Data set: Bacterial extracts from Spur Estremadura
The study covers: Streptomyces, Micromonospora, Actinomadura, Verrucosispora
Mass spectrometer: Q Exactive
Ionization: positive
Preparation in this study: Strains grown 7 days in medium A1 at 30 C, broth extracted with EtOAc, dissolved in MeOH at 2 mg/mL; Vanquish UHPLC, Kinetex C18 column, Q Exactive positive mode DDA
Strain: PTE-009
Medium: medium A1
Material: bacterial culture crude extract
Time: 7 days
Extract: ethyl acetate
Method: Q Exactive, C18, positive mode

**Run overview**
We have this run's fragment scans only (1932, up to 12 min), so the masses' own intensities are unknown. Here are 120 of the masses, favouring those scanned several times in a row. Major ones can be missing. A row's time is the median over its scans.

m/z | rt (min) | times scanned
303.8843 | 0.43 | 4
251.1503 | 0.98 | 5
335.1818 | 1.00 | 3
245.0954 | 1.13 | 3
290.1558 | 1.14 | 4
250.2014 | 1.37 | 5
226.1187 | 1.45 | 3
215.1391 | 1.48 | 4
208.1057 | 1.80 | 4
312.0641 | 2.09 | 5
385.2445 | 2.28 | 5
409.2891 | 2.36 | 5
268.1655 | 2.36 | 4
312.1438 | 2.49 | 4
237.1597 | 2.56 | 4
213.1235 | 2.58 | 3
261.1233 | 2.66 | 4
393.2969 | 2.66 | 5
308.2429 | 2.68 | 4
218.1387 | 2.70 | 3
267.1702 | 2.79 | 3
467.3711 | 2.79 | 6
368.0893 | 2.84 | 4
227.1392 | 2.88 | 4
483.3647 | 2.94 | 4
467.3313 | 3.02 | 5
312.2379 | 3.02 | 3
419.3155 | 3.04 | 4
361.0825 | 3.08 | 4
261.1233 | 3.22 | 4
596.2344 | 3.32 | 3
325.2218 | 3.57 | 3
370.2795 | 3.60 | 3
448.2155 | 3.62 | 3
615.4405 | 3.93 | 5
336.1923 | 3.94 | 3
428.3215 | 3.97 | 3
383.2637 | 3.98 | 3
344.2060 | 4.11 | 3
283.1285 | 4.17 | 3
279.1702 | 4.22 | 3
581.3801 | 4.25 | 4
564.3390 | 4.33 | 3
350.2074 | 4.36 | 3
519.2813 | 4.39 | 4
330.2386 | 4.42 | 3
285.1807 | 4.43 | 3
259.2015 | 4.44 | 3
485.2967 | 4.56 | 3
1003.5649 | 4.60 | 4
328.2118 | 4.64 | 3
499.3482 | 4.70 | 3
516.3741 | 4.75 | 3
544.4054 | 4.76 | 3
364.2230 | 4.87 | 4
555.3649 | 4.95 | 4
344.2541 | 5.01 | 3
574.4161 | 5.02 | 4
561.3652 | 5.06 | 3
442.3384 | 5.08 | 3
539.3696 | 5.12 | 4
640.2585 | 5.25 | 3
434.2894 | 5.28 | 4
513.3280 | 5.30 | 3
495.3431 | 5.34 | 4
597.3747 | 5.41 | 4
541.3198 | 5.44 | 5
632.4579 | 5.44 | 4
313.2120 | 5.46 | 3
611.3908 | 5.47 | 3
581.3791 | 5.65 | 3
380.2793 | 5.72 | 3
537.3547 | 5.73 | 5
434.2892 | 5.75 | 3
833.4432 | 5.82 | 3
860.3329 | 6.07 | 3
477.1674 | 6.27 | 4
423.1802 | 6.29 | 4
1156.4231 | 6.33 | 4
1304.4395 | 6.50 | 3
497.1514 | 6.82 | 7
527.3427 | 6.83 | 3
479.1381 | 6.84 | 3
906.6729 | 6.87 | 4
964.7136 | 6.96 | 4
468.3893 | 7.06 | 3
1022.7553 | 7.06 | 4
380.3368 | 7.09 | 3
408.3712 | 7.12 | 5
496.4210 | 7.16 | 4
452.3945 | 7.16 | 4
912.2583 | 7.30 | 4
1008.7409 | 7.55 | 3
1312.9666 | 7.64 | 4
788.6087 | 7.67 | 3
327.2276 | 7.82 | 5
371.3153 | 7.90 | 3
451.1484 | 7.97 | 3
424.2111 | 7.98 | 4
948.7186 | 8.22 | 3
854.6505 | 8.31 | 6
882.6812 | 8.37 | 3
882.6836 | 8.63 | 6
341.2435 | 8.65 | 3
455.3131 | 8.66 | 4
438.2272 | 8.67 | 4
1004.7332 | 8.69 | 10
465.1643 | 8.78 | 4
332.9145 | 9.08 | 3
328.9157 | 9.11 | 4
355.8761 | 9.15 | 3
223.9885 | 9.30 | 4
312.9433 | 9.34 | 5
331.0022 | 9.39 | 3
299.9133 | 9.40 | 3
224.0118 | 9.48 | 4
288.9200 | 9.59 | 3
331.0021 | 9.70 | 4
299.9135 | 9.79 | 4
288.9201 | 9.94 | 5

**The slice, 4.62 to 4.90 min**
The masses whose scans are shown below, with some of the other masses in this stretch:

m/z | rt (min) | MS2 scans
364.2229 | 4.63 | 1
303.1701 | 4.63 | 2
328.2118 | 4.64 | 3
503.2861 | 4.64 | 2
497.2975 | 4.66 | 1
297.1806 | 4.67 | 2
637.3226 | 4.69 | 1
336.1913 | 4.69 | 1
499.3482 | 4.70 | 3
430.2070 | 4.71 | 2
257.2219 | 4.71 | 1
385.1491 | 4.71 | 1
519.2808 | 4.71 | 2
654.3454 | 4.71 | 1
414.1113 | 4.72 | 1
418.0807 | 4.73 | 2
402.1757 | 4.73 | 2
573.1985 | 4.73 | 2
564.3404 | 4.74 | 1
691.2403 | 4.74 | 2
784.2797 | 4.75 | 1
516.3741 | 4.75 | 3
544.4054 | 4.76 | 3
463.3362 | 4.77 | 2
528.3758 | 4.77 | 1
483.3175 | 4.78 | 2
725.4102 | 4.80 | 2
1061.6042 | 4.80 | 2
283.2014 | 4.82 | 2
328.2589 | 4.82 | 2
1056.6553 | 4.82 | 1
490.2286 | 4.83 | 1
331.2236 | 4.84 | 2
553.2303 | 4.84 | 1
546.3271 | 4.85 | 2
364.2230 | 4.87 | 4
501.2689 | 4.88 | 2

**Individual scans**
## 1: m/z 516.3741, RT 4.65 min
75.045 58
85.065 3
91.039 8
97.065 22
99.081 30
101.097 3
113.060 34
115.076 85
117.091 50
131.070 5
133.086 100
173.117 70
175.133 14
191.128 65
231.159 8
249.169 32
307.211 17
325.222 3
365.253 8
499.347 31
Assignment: Ion C24H54NO10+, likely [M+NH4]+ of C24H50O10; structure open. (p = 0.96).
Assigned peaks:
- 75.045 C3H7O2+
- 91.039 C3H7O3+
- 97.065 C6H9O+
- 99.081 C6H11O+
- 113.060 C6H9O2+
- 115.076 C6H11O2+
- 117.091 C6H13O2+
- 131.070 C6H11O3+
- 133.086 C6H13O3+
- 173.117 C9H17O3+
- 175.133 C9H19O3+
- 191.128 C9H19O4+
- 231.159 C12H23O4+
- 249.169 C12H25O5+
- 499.347 C24H51O10+ (NH3 lost)

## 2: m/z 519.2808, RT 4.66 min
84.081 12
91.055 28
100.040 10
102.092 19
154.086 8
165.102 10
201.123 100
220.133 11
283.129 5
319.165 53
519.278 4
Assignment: Ion C26H39N4O7+, likely [M+H]+ of C26H38N4O7; structure open. (p = 0.96).
Possible structures (probability):
- O=C(CCC(=O)N(O)CCCCCN1C(=O)CCC1=O)NCCCCCN(O)C(=O)Cc1ccccc1 as [M+H]+ (0.43)
- O=C(O)CCC(=O)NCCCCCN(O)C(=O)CCC(=O)NCCCCCN(O)C(=O)Cc1ccccc1 as [M+H-H2O]+ (0.08)
- something else (0.49)
Assigned peaks:
- 84.081 C5H10N+
- 91.055 C7H7+
- 100.040 C4H6NO2+
- 102.092 C5H12NO+
- 154.086 C8H12NO2+
- 165.102 C9H13N2O+
- 201.123 C9H17N2O3+
- 220.133 C13H18NO2+
- 519.278 C26H39N4O7+ (precursor)

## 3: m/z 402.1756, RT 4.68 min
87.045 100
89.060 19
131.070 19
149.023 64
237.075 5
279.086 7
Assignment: Ion C18H28NO9+, likely [M+NH4]+ of C18H24O9; structure open. (p = 1.00).
Possible structures for C18H24O9 [M+NH4]+ (probability):
- CC(=O)OCCOCCOC(=O)c1ccccc1C(=O)OCCOCCO (in silico) (0.20)
- something else (0.80)
Assigned peaks:
- 87.045 C4H7O2+
- 89.060 C4H9O2+
- 131.070 C6H11O3+
- 149.023 C8H5O3+
- 237.075 C12H13O5+

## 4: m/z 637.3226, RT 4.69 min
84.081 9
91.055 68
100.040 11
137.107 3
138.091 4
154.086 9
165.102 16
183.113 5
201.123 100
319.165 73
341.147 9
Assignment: Tentatively Terragine B, O=C(Cc1ccccc1)N(O)CCCCCN1C(=O)CCC1=O (C17H22N2O4, [2M+H]+). This ion alone may not settle the call. (p = 0.63).
Assigned peaks:
- 84.081 C5H10N+
- 91.055 C7H7+
- 100.040 C4H6NO2+
- 154.086 C8H12NO2+
- 165.102 C9H13N2O+
- 183.113 C9H15N2O2+
- 201.123 C9H17N2O3+

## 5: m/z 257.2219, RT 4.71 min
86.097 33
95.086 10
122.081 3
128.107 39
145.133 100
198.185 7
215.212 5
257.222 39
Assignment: Ion C14H29N2O2+, likely [M+H]+ of C14H28N2O2; structure open. (p = 1.00).
Assigned peaks:
- 86.097 C5H12N+
- 95.086 C7H11+
- 128.107 C7H14NO+
- 145.133 C7H17N2O+
- 198.185 C12H24NO+ (C2H5NO lost)
- 215.212 C12H27N2O+ (C2H2O lost)
- 257.222 C14H29N2O2+ (precursor)

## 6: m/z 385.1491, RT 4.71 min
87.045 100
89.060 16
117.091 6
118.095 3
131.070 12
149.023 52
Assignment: Elutes with scan 3, and together they fit one molecule, C18H24O9, as [M+NH4]+ there and [M+H]+ here. That would make the ion C18H25O9+.
Possible structures for C18H24O9 [M+H]+ (probability):
- CC(=O)OCCOCCOCCOCCOC(=O)c1ccccc1C(=O)O (in silico) (0.08)
- CC(=O)OCCOCCOC(=O)c1ccccc1C(=O)OCCOCCO (in silico) (0.08)
- something else (0.84)
Assigned peaks:
- 87.045 C4H7O2+
- 89.060 C4H9O2+
- 117.091 C6H13O2+
- 131.070 C6H11O3+
- 149.023 C8H5O3+

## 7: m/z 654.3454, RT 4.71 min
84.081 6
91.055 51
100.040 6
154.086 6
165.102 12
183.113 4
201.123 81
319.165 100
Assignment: Elutes with scan 4, and together they fit one molecule, C17H22N2O4, as [2M+H]+ there and [2M+NH4]+ here. Tentatively Terragine B, O=C(Cc1ccccc1)N(O)CCCCCN1C(=O)CCC1=O (C17H22N2O4, [2M+NH4]+). This ion alone may not settle the call. (p = 0.59).
Assigned peaks:
- 84.081 C5H10N+
- 91.055 C7H7+
- 100.040 C4H6NO2+
- 154.086 C8H12NO2+
- 165.102 C9H13N2O+
- 183.113 C9H15N2O2+
- 201.123 C9H17N2O3+

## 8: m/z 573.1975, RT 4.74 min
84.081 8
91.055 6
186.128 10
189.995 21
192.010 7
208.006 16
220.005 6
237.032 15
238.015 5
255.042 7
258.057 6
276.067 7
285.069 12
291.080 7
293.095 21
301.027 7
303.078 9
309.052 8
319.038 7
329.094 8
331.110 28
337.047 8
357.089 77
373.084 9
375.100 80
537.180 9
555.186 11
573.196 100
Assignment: Mass differences fit H2O to 555.186, 2 H2O to 537.180. Small ions: 84.081 C5H10N+. Candidate ion formulas, none certain: C30H29N4O8+, score 0.14. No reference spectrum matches.

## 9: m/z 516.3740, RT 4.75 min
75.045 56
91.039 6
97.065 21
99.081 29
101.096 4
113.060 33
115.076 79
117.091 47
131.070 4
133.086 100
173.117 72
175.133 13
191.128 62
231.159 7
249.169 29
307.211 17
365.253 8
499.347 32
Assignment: Ion C24H54NO10+, likely [M+NH4]+ of C24H50O10; structure open. (p = 0.96).
Assigned peaks:
- 75.045 C3H7O2+
- 91.039 C3H7O3+
- 97.065 C6H9O+
- 99.081 C6H11O+
- 101.096 C6H13O+
- 113.060 C6H9O2+
- 115.076 C6H11O2+
- 117.091 C6H13O2+
- 133.086 C6H13O3+
- 173.117 C9H17O3+
- 175.133 C9H19O3+
- 191.128 C9H19O4+
- 231.159 C12H23O4+
- 249.169 C12H25O5+
- 499.347 C24H51O10+ (NH3 lost)

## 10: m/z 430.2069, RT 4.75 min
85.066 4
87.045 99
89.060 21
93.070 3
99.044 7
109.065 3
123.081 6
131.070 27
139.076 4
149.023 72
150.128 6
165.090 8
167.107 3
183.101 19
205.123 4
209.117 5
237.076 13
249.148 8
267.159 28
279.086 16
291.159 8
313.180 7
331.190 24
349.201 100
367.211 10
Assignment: Ion C20H32NO9+, likely [M+NH4]+ of C20H28O9; structure open. (p = 0.79). Class: Benzene and substituted derivatives. This scan alone may not settle the call.
Assigned peaks:
- 85.066 C5H9O+
- 87.045 C4H7O2+
- 89.060 C4H9O2+
- 99.044 C5H7O2+
- 123.081 C8H11O+
- 131.070 C6H11O3+
- 139.076 C8H11O2+
- 149.023 C8H5O3+
- 150.128 C10H16N+
- 165.090 C10H13O2+
- 183.101 C10H15O3+
- 209.117 C12H17O3+
- 237.076 C12H13O5+
- 249.148 C15H21O3+
- 267.159 C15H23O4+
- 291.159 C17H23O4+

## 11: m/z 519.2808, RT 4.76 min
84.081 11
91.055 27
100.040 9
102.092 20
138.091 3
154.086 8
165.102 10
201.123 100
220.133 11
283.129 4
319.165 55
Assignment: Ion C26H39N4O7+, likely [M+H]+ of C26H38N4O7; structure open. (p = 0.96). Class: Benzene and substituted derivatives.
Possible structures (probability):
- O=C(CCC(=O)N(O)CCCCCN1C(=O)CCC1=O)NCCCCCN(O)C(=O)Cc1ccccc1 as [M+H]+ (0.43)
- O=C(O)CCC(=O)NCCCCCN(O)C(=O)CCC(=O)NCCCCCN(O)C(=O)Cc1ccccc1 as [M+H-H2O]+ (0.08)
- something else (0.49)
Assigned peaks:
- 84.081 C5H10N+
- 91.055 C7H7+
- 100.040 C4H6NO2+
- 102.092 C5H12NO+
- 154.086 C8H12NO2+
- 165.102 C9H13N2O+
- 201.123 C9H17N2O3+
- 220.133 C13H18NO2+

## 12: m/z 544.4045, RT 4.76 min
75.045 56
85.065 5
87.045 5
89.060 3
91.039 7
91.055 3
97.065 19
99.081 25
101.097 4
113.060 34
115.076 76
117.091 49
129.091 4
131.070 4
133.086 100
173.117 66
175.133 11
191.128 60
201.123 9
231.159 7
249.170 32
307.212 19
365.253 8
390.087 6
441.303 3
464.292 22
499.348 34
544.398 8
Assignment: Ion C26H58NO10+, likely [M+NH4]+ of C26H54O10; structure open. (p = 0.86).
Assigned peaks:
- 75.045 C3H7O2+
- 85.065 C5H9O+
- 87.045 C4H7O2+
- 91.039 C3H7O3+
- 97.065 C6H9O+
- 99.081 C6H11O+
- 101.097 C6H13O+
- 113.060 C6H9O2+
- 115.076 C6H11O2+
- 117.091 C6H13O2+
- 133.086 C6H13O3+
- 173.117 C9H17O3+
- 175.133 C9H19O3+
- 191.128 C9H19O4+
- 231.159 C12H23O4+
- 249.170 C12H25O5+
- 499.348 C24H51O10+ (C2H7N lost)

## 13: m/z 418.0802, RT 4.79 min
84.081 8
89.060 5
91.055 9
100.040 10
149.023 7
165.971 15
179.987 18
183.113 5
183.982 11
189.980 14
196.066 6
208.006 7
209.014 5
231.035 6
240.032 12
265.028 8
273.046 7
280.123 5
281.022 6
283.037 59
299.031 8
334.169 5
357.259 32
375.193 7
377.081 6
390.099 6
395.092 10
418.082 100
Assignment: Likely iron adduct ion: FeC15H24NO9+. (p = 0.52)

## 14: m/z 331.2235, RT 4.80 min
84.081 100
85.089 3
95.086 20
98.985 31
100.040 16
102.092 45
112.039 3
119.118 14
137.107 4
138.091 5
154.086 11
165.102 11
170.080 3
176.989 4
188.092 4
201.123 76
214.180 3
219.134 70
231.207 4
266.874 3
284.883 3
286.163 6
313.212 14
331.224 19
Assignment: Tentative composition C16H31N2O5+. (p = 0.65).
Assigned peaks:
- 84.081 C5H10N+
- 95.086 C7H11+
- 100.040 C4H6NO2+
- 102.092 C5H12NO+
- 119.118 C5H15N2O+
- 138.091 C8H12NO+
- 154.086 C8H12NO2+
- 165.102 C9H13N2O+
- 201.123 C9H17N2O3+
- 219.134 C9H19N2O4+
- 286.163 C14H24NO5+ (C2H7N lost)
- 313.212 C16H29N2O4+ (H2O lost)
- 331.224 C16H31N2O5+ (precursor)

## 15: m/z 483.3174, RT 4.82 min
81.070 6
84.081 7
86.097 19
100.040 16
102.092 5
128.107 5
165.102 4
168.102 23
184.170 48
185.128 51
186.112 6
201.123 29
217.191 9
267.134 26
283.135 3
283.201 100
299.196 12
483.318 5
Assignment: Small ions: 86.097 C5H12N+, 84.081 C5H10N+. No confident formula. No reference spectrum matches.

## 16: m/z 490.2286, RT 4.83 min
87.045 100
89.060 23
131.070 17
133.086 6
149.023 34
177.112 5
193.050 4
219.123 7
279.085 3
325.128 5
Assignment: Ion C22H36NO11+, likely [M+NH4]+ of C22H32O11; structure open. (p = 0.97). Class: Benzene and substituted derivatives.
Assigned peaks:
- 87.045 C4H7O2+
- 89.060 C4H9O2+
- 131.070 C6H11O3+
- 133.086 C6H13O3+
- 149.023 C8H5O3+
- 177.112 C8H17O4+
- 219.123 C10H19O5+
- 325.128 C16H21O7+

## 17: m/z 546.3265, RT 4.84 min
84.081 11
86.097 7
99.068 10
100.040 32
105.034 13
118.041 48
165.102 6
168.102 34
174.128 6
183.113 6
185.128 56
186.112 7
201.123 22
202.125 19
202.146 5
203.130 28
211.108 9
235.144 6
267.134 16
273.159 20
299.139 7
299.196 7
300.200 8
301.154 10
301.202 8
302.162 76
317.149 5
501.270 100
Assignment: Mass differences fit C2H7N to 501.270. Small ions: 86.097 C5H12N+, 84.081 C5H10N+. No confident formula. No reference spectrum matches.

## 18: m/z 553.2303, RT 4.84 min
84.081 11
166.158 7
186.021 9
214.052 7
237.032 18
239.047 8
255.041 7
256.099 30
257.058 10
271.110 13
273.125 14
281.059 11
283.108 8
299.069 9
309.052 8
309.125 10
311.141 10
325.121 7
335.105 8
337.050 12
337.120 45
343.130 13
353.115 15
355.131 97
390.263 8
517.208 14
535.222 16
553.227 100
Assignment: Mass differences fit H2O to 535.222, 2 H2O to 517.208. Small ions: 84.081 C5H10N+. Candidate ion formulas, none certain: C31H34N2NaO6+, score 0.11. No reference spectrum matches.

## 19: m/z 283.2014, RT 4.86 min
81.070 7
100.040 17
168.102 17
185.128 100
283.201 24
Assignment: Ion C15H27N2O3+, likely [M+H]+ of C15H26N2O3; structure open. (p = 0.71).
Assigned peaks:
- 81.070 C6H9+
- 100.040 C4H6NO2+
- 168.102 C9H14NO2+
- 185.128 C9H17N2O2+ (C6H10O lost)
- 283.201 C15H27N2O3+ (precursor)

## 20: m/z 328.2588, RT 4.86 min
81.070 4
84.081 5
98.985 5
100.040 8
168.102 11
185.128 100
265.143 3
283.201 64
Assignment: Mass differences fit C2H7N to 283.201. Candidate ion formulas, none certain: C17H34N3O3+, score 0.89. Top candidate: [M+H]+ of C17H33N3O3. If C17H34N3O3+: fragment formulas: 283.201 C15H27N2O3+, 185.128 C9H17N2O2+, 168.102 C9H14NO2+, 100.040 C4H6NO2+, 84.081 C5H10N+, 81.070 C6H9+. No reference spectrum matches.

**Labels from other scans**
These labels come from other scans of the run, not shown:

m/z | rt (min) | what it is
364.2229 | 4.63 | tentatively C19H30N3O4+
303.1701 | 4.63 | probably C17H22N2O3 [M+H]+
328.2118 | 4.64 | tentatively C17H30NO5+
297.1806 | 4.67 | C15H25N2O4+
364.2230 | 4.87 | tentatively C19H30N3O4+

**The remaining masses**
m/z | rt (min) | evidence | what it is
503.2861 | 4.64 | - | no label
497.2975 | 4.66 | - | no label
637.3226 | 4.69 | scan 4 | tentatively Terragine B, C17H22N2O4 [2M+H]+
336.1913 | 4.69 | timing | probably [M+NH4]+ of the molecule that gives 637.3226 (tentatively Terragine B)
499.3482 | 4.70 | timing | probably [M+H]+ of the molecule that gives 516.3741 (C24H50O10)
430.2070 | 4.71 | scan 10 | probably C20H28O9 [M+NH4]+
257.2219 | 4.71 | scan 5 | probably C14H28N2O2 [M+H]+
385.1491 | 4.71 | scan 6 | probably C18H24O9 [M+H]+
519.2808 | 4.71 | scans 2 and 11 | probably C26H38N4O7 [M+H]+
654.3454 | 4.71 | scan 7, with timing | probably [2M+NH4]+ of the molecule that gives 637.3226 (tentatively Terragine B)
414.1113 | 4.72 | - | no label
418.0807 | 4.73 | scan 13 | probably an iron adduct ion
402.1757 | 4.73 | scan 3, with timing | probably [M+NH4]+ of the molecule that gives 385.1491 (C18H24O9)
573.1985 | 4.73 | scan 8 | no label
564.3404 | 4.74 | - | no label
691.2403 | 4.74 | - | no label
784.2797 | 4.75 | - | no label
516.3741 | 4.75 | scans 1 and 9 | probably C24H50O10 [M+NH4]+
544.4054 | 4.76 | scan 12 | probably C26H54O10 [M+NH4]+
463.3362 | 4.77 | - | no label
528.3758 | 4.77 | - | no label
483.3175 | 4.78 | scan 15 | no label
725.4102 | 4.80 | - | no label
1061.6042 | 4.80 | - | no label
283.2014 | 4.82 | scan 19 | probably C15H26N2O3 [M+H]+
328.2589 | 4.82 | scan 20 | no label
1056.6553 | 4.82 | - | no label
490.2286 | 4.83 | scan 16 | probably C22H32O11 [M+NH4]+
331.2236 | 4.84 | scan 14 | tentatively C16H31N2O5+
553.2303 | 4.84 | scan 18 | no label
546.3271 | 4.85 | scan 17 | no label
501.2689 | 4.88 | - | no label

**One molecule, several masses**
- At 4.69 min, 3 masses probably come from one molecule, tentatively Terragine B (C17H22N2O4): 637.3226 [2M+H]+, 336.1913 [M+NH4]+ and 654.3454 [2M+NH4]+.
- At 4.71 min, 2 masses probably come from one molecule, C18H24O9: 385.1491 [M+H]+ and 402.1757 [M+NH4]+.
- At 4.75 min, 2 masses probably come from one molecule, C24H50O10: 516.3741 [M+NH4]+ and 499.3482 [M+H]+.